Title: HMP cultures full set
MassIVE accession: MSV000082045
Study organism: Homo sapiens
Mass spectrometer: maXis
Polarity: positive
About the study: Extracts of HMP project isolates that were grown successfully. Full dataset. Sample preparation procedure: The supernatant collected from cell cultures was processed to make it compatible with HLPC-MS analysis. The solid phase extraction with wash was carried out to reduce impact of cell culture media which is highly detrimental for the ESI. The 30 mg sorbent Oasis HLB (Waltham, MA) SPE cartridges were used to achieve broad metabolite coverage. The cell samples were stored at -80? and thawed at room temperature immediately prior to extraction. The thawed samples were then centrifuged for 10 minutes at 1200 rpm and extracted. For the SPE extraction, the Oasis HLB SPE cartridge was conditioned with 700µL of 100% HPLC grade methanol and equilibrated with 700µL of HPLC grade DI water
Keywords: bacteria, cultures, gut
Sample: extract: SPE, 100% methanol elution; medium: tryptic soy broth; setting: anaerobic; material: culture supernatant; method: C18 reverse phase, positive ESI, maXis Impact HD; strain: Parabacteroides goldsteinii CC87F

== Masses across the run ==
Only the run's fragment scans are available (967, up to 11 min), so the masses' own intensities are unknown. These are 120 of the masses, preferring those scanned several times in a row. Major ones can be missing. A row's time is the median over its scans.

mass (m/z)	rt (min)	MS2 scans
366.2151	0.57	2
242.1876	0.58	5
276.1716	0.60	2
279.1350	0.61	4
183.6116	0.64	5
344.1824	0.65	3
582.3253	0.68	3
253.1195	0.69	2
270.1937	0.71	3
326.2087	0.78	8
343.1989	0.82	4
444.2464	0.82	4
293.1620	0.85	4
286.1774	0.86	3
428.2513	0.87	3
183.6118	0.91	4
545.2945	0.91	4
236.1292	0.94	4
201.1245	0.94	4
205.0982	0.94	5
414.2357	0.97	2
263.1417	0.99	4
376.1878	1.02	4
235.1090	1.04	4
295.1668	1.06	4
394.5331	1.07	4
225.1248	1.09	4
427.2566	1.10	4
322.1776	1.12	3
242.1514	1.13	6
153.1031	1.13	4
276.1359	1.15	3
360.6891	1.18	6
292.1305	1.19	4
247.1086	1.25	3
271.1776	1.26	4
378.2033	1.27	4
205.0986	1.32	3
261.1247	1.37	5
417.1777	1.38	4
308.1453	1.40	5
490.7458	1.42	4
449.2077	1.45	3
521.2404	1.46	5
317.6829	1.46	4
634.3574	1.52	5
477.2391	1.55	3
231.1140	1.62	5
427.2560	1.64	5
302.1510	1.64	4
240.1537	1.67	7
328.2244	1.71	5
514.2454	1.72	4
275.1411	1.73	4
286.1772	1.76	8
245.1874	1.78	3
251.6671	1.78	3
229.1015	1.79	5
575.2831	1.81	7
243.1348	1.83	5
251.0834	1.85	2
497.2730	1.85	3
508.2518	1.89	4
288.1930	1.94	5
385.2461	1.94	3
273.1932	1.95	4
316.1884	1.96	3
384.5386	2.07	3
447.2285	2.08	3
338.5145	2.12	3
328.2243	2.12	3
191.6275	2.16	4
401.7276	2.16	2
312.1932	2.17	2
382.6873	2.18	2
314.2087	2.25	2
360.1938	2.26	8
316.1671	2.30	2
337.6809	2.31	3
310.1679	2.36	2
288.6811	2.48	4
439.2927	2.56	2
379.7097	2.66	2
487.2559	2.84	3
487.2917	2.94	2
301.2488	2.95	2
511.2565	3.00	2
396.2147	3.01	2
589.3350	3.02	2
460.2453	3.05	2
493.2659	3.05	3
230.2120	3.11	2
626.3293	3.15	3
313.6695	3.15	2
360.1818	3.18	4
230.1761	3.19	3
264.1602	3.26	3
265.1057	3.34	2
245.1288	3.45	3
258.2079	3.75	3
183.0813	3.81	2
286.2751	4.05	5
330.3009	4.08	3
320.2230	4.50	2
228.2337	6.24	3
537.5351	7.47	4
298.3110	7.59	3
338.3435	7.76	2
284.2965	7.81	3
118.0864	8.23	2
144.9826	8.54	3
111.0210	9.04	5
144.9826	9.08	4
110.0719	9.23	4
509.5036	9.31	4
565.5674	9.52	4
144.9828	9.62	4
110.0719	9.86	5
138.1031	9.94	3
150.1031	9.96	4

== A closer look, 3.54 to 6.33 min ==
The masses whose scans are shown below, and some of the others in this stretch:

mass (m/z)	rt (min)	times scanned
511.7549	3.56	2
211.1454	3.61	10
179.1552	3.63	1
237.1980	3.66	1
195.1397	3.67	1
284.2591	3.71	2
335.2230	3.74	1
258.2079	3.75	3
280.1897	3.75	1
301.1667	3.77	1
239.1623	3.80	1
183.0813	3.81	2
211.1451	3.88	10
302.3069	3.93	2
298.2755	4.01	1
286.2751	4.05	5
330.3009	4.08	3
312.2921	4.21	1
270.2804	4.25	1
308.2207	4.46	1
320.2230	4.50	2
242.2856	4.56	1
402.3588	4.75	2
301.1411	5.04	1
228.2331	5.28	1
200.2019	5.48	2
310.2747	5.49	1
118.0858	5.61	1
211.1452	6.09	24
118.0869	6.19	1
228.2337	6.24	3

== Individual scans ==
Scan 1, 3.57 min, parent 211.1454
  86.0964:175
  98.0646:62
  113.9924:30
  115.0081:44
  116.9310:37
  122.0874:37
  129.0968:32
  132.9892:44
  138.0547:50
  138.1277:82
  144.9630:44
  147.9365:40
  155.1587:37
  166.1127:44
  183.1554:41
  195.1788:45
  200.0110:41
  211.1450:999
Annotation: Likely formula C11H18N2O2 ([M+H]+, ion C11H19N2O2+).

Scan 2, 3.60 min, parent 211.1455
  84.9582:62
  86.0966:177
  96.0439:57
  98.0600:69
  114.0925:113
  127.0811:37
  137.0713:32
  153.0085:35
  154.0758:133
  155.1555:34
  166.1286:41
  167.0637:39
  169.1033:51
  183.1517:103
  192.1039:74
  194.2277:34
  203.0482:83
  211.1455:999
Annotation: Tentatively Cyclo(proline-leucine), CC(C)CC1NC(=O)C2CCCN2C1=O or a related isomer (C11H18N2O2, [M+H]+).

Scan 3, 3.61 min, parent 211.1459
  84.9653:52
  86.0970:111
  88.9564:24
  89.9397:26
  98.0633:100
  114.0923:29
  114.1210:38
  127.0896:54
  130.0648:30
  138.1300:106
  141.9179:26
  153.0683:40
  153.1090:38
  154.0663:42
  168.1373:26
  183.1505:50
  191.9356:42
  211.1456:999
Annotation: Tentatively Cyclo(proline-leucine), CC(C)CC1NC(=O)C2CCCN2C1=O or a related isomer (C11H18N2O2, [M+H]+).

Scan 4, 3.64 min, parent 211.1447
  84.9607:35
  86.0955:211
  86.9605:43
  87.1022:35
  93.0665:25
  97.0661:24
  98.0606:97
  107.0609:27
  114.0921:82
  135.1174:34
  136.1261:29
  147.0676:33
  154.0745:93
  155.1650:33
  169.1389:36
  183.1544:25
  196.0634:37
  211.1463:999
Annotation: Low-mass fragments fit 135.1174 C10H15+, 114.0921 C6H12NO+, 107.0609 C6H7N2+, 98.0606 C5H8NO+. No confident formula. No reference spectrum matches.

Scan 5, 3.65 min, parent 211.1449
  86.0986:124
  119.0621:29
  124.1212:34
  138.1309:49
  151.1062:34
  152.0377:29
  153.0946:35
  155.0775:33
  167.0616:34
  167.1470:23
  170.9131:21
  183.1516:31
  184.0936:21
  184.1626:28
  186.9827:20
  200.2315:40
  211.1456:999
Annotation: Likely formula C11H18N2O2 ([M+H]+, ion C11H19N2O2+).

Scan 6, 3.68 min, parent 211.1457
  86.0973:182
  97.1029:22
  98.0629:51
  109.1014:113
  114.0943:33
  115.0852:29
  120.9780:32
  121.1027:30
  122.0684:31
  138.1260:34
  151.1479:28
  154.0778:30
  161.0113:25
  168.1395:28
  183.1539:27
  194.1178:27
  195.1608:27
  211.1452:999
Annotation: The ion is C11H19N2O2+. This scan alone may not settle the call.

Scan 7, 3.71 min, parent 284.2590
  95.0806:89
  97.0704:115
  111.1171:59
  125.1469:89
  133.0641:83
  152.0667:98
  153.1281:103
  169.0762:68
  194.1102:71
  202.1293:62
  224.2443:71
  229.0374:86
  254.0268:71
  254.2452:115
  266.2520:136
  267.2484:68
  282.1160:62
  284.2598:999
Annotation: Ion formula probably C17H34NO2+.

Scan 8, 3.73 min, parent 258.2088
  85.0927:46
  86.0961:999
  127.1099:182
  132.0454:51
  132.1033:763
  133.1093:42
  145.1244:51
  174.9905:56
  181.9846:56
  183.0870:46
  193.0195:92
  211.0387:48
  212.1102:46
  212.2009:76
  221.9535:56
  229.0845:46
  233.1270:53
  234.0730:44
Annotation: Likely formula C14H27NO3 ([M+H]+, ion C14H28NO3+). This scan alone may not settle the call.
Fragment ions:
- 86.0961: C5H12N+
- 212.2009: C13H26NO+

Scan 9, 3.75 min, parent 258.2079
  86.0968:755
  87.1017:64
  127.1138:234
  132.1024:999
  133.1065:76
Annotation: Likely formula C14H27NO3 ([M+H]+, ion C14H28NO3+). This scan alone may not settle the call.
Fragment ions:
- 86.0968: C5H12N+
- 132.1024: C6H14NO2+
Possible structures for C14H27NO3 [M+H]+ (probability):
- Leu-C8:0, CCCCCCCC(=O)NC(CC(C)C)C(=O)O: 0.19
- 2-(3,5-dimethylhexanoylamino)hexanoic acid, CCCCC(NC(=O)CC(C)CC(C)C)C(=O)O: 0.03
- not listed: 0.78

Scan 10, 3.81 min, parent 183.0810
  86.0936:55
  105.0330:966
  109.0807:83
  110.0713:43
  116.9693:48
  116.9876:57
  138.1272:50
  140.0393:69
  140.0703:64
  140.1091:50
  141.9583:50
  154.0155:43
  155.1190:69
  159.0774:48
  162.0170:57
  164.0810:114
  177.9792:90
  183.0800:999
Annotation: Likely formula C13H10O ([M+H]+, ion C13H11O+).
Fragment ions:
- 105.0330: C7H5O+
- 183.0800: precursor
Possible structures for C13H10O [M+H]+ (probability):
- Benzophenone, O=C(c1ccccc1)c1ccccc1: 0.43
- Atractylodin, CC=CC#CC#CC=Cc1ccco1: 0.07
- not listed: 0.50

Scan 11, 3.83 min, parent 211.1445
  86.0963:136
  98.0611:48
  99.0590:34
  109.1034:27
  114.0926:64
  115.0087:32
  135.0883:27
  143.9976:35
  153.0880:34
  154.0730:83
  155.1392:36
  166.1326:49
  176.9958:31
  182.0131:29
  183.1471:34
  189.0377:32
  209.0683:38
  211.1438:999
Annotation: Tentatively Cyclo(proline-leucine), CC(C)CC1NC(=O)C2CCCN2C1=O or a related isomer (C11H18N2O2, [M+H]+).

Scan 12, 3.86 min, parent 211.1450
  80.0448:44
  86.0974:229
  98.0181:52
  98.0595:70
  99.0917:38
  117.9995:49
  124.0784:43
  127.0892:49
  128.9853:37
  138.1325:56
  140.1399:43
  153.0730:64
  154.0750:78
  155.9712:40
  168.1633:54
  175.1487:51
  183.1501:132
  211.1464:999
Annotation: Losses from the precursor: CO to 183.1501. Low-mass fragments fit 99.0917 C5H11N2+, 86.0974 C5H12N+. Often a marker: 86.0974 (leucine or isoleucine immonium); isomers are possible. No confident formula. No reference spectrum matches.

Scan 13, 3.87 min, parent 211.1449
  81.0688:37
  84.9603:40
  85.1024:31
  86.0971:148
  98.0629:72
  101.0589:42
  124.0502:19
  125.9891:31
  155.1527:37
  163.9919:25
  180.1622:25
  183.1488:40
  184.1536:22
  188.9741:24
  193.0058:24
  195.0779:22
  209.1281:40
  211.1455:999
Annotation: Likely formula C11H18N2O2 ([M+H]+, ion C11H19N2O2+).

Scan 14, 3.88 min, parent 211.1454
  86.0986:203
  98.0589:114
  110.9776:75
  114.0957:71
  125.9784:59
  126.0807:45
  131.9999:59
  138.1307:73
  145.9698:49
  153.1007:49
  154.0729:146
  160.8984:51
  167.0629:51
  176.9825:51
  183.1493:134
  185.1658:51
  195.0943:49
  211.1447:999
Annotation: Ion formula probably C11H19N2O2+.

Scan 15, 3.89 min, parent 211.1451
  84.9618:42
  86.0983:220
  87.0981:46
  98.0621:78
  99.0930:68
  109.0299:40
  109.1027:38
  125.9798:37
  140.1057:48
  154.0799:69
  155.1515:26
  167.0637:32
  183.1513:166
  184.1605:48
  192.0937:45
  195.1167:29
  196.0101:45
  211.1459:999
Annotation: Ion formula probably C11H19N2O2+.

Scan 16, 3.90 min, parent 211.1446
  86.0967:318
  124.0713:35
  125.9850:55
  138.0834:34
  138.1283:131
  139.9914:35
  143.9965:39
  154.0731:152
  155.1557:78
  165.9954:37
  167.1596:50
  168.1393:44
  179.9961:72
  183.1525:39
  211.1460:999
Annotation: Likely formula C11H18N2O2 ([M+H]+, ion C11H19N2O2+).

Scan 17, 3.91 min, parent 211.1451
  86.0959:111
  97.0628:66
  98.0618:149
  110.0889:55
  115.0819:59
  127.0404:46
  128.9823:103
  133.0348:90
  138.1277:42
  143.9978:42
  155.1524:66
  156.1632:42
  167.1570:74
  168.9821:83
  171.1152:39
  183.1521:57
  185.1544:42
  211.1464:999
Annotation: Low-mass fragments fit 138.1277 C9H16N+, 86.0959 C5H12N+. Often a marker: 86.0959 (leucine or isoleucine immonium); isomers are possible. No confident formula. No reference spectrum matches.

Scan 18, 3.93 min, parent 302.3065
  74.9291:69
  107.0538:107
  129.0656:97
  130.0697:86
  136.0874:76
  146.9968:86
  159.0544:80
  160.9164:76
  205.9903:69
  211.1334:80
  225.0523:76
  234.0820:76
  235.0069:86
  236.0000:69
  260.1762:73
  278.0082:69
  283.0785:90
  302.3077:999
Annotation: Ion formula probably C18H40NO2+.

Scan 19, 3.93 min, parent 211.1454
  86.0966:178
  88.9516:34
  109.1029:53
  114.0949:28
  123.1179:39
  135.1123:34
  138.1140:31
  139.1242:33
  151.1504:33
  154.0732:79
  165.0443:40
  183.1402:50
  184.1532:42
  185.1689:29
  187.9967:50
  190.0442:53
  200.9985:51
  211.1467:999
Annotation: Low-mass fragments fit 123.1179 C9H15+, 86.0966 C5H12N+. Often a marker: 86.0966 (leucine or isoleucine immonium); isomers are possible. No confident formula. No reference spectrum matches.

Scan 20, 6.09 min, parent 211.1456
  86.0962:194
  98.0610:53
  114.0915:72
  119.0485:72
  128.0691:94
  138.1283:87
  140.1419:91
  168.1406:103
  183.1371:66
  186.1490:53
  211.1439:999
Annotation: Likely formula C11H18N2O2 ([M+H]+, ion C11H19N2O2+).
Fragment ions:
- 86.0962: C5H12N+
- 98.0610: C5H8NO+
- 114.0915: C6H12NO+
- 119.0485: C8H7O+
- 138.1283: C9H16N+
- 211.1439: precursor
Possible structures for C11H18N2O2 [M+H]+ (probability):
- Cyclo(proline-leucine), CC(C)CC1NC(=O)C2CCCN2C1=O: 0.34
- CCCCC1NC(=O)C2CCCN2C1=O: 0.06
- not listed: 0.60

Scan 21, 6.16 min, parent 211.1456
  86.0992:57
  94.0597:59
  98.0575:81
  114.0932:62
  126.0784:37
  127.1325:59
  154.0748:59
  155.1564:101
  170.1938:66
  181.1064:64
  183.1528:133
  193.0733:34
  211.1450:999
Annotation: The ion is C11H19N2O2+.

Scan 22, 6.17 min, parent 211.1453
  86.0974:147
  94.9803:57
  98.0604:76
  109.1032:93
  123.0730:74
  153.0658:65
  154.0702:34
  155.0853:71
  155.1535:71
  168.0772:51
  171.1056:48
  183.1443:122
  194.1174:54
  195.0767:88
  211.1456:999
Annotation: Tentatively Cyclo(proline-leucine), CC(C)CC1NC(=O)C2CCCN2C1=O or a related isomer (C11H18N2O2, [M+H]+).

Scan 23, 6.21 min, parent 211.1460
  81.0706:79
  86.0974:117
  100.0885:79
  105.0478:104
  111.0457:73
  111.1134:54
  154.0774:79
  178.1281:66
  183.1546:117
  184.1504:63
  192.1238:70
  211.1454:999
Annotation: The ion is C11H19N2O2+. This scan alone may not settle the call.

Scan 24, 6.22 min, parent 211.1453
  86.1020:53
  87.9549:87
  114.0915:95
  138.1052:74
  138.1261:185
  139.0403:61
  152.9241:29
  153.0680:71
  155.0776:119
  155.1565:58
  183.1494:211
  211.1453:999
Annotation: Tentatively Cyclo(proline-leucine), CC(C)CC1NC(=O)C2CCCN2C1=O or a related isomer (C11H18N2O2, [M+H]+).

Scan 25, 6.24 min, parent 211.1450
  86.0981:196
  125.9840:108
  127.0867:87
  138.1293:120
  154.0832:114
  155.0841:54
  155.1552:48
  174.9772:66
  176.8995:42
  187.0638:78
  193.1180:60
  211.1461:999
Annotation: Likely formula C11H18N2O2 ([M+H]+, ion C11H19N2O2+).

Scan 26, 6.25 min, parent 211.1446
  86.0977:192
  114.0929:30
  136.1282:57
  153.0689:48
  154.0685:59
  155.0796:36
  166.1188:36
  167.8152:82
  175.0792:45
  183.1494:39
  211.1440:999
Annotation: Likely formula C11H18N2O2 ([M+H]+, ion C11H19N2O2+).

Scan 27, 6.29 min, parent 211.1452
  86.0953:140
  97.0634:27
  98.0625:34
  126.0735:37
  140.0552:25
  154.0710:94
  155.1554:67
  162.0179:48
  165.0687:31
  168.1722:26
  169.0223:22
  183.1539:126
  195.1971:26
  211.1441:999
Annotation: The ion is C11H19N2O2+.

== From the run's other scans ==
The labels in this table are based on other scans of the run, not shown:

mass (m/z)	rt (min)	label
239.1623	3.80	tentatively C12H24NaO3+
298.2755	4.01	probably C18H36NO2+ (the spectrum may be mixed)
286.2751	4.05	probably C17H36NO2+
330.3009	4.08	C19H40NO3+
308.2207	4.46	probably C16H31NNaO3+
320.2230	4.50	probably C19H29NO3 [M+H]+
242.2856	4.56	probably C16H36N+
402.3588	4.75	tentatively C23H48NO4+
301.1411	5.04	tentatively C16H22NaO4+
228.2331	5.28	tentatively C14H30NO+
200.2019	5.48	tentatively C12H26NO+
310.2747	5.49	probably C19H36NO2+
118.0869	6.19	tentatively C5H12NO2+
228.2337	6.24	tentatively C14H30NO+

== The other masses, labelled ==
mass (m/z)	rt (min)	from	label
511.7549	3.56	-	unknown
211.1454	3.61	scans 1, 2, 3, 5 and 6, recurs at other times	tentatively Cyclo(proline-leucine) or an isomer, C11H18N2O2 [M+H]+ (perhaps background, or a peak's tail)
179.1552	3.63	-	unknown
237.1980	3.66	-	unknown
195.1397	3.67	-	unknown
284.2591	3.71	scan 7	tentatively C17H34NO2+
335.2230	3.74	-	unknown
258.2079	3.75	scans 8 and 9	probably C14H27NO3 [M+H]+
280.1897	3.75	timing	probably [M+Na]+ of the molecule that gives 258.2079 (C14H27NO3)
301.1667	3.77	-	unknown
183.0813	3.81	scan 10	probably C13H10O [M+H]+
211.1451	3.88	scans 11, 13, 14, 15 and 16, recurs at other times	tentatively Cyclo(proline-leucine) or an isomer, C11H18N2O2 [M+H]+ (perhaps background, or a peak's tail)
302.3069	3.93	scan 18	tentatively C18H40NO2+
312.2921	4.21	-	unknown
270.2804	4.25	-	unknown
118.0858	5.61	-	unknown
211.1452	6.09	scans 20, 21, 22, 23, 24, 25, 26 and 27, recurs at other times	tentatively Cyclo(proline-leucine) or an isomer, C11H18N2O2 [M+H]+ (perhaps background, or a peak's tail)

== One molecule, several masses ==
- At 3.75 min, 2 masses probably come from one molecule, C14H27NO3: 258.2079 [M+H]+ and 280.1897 [M+Na]+.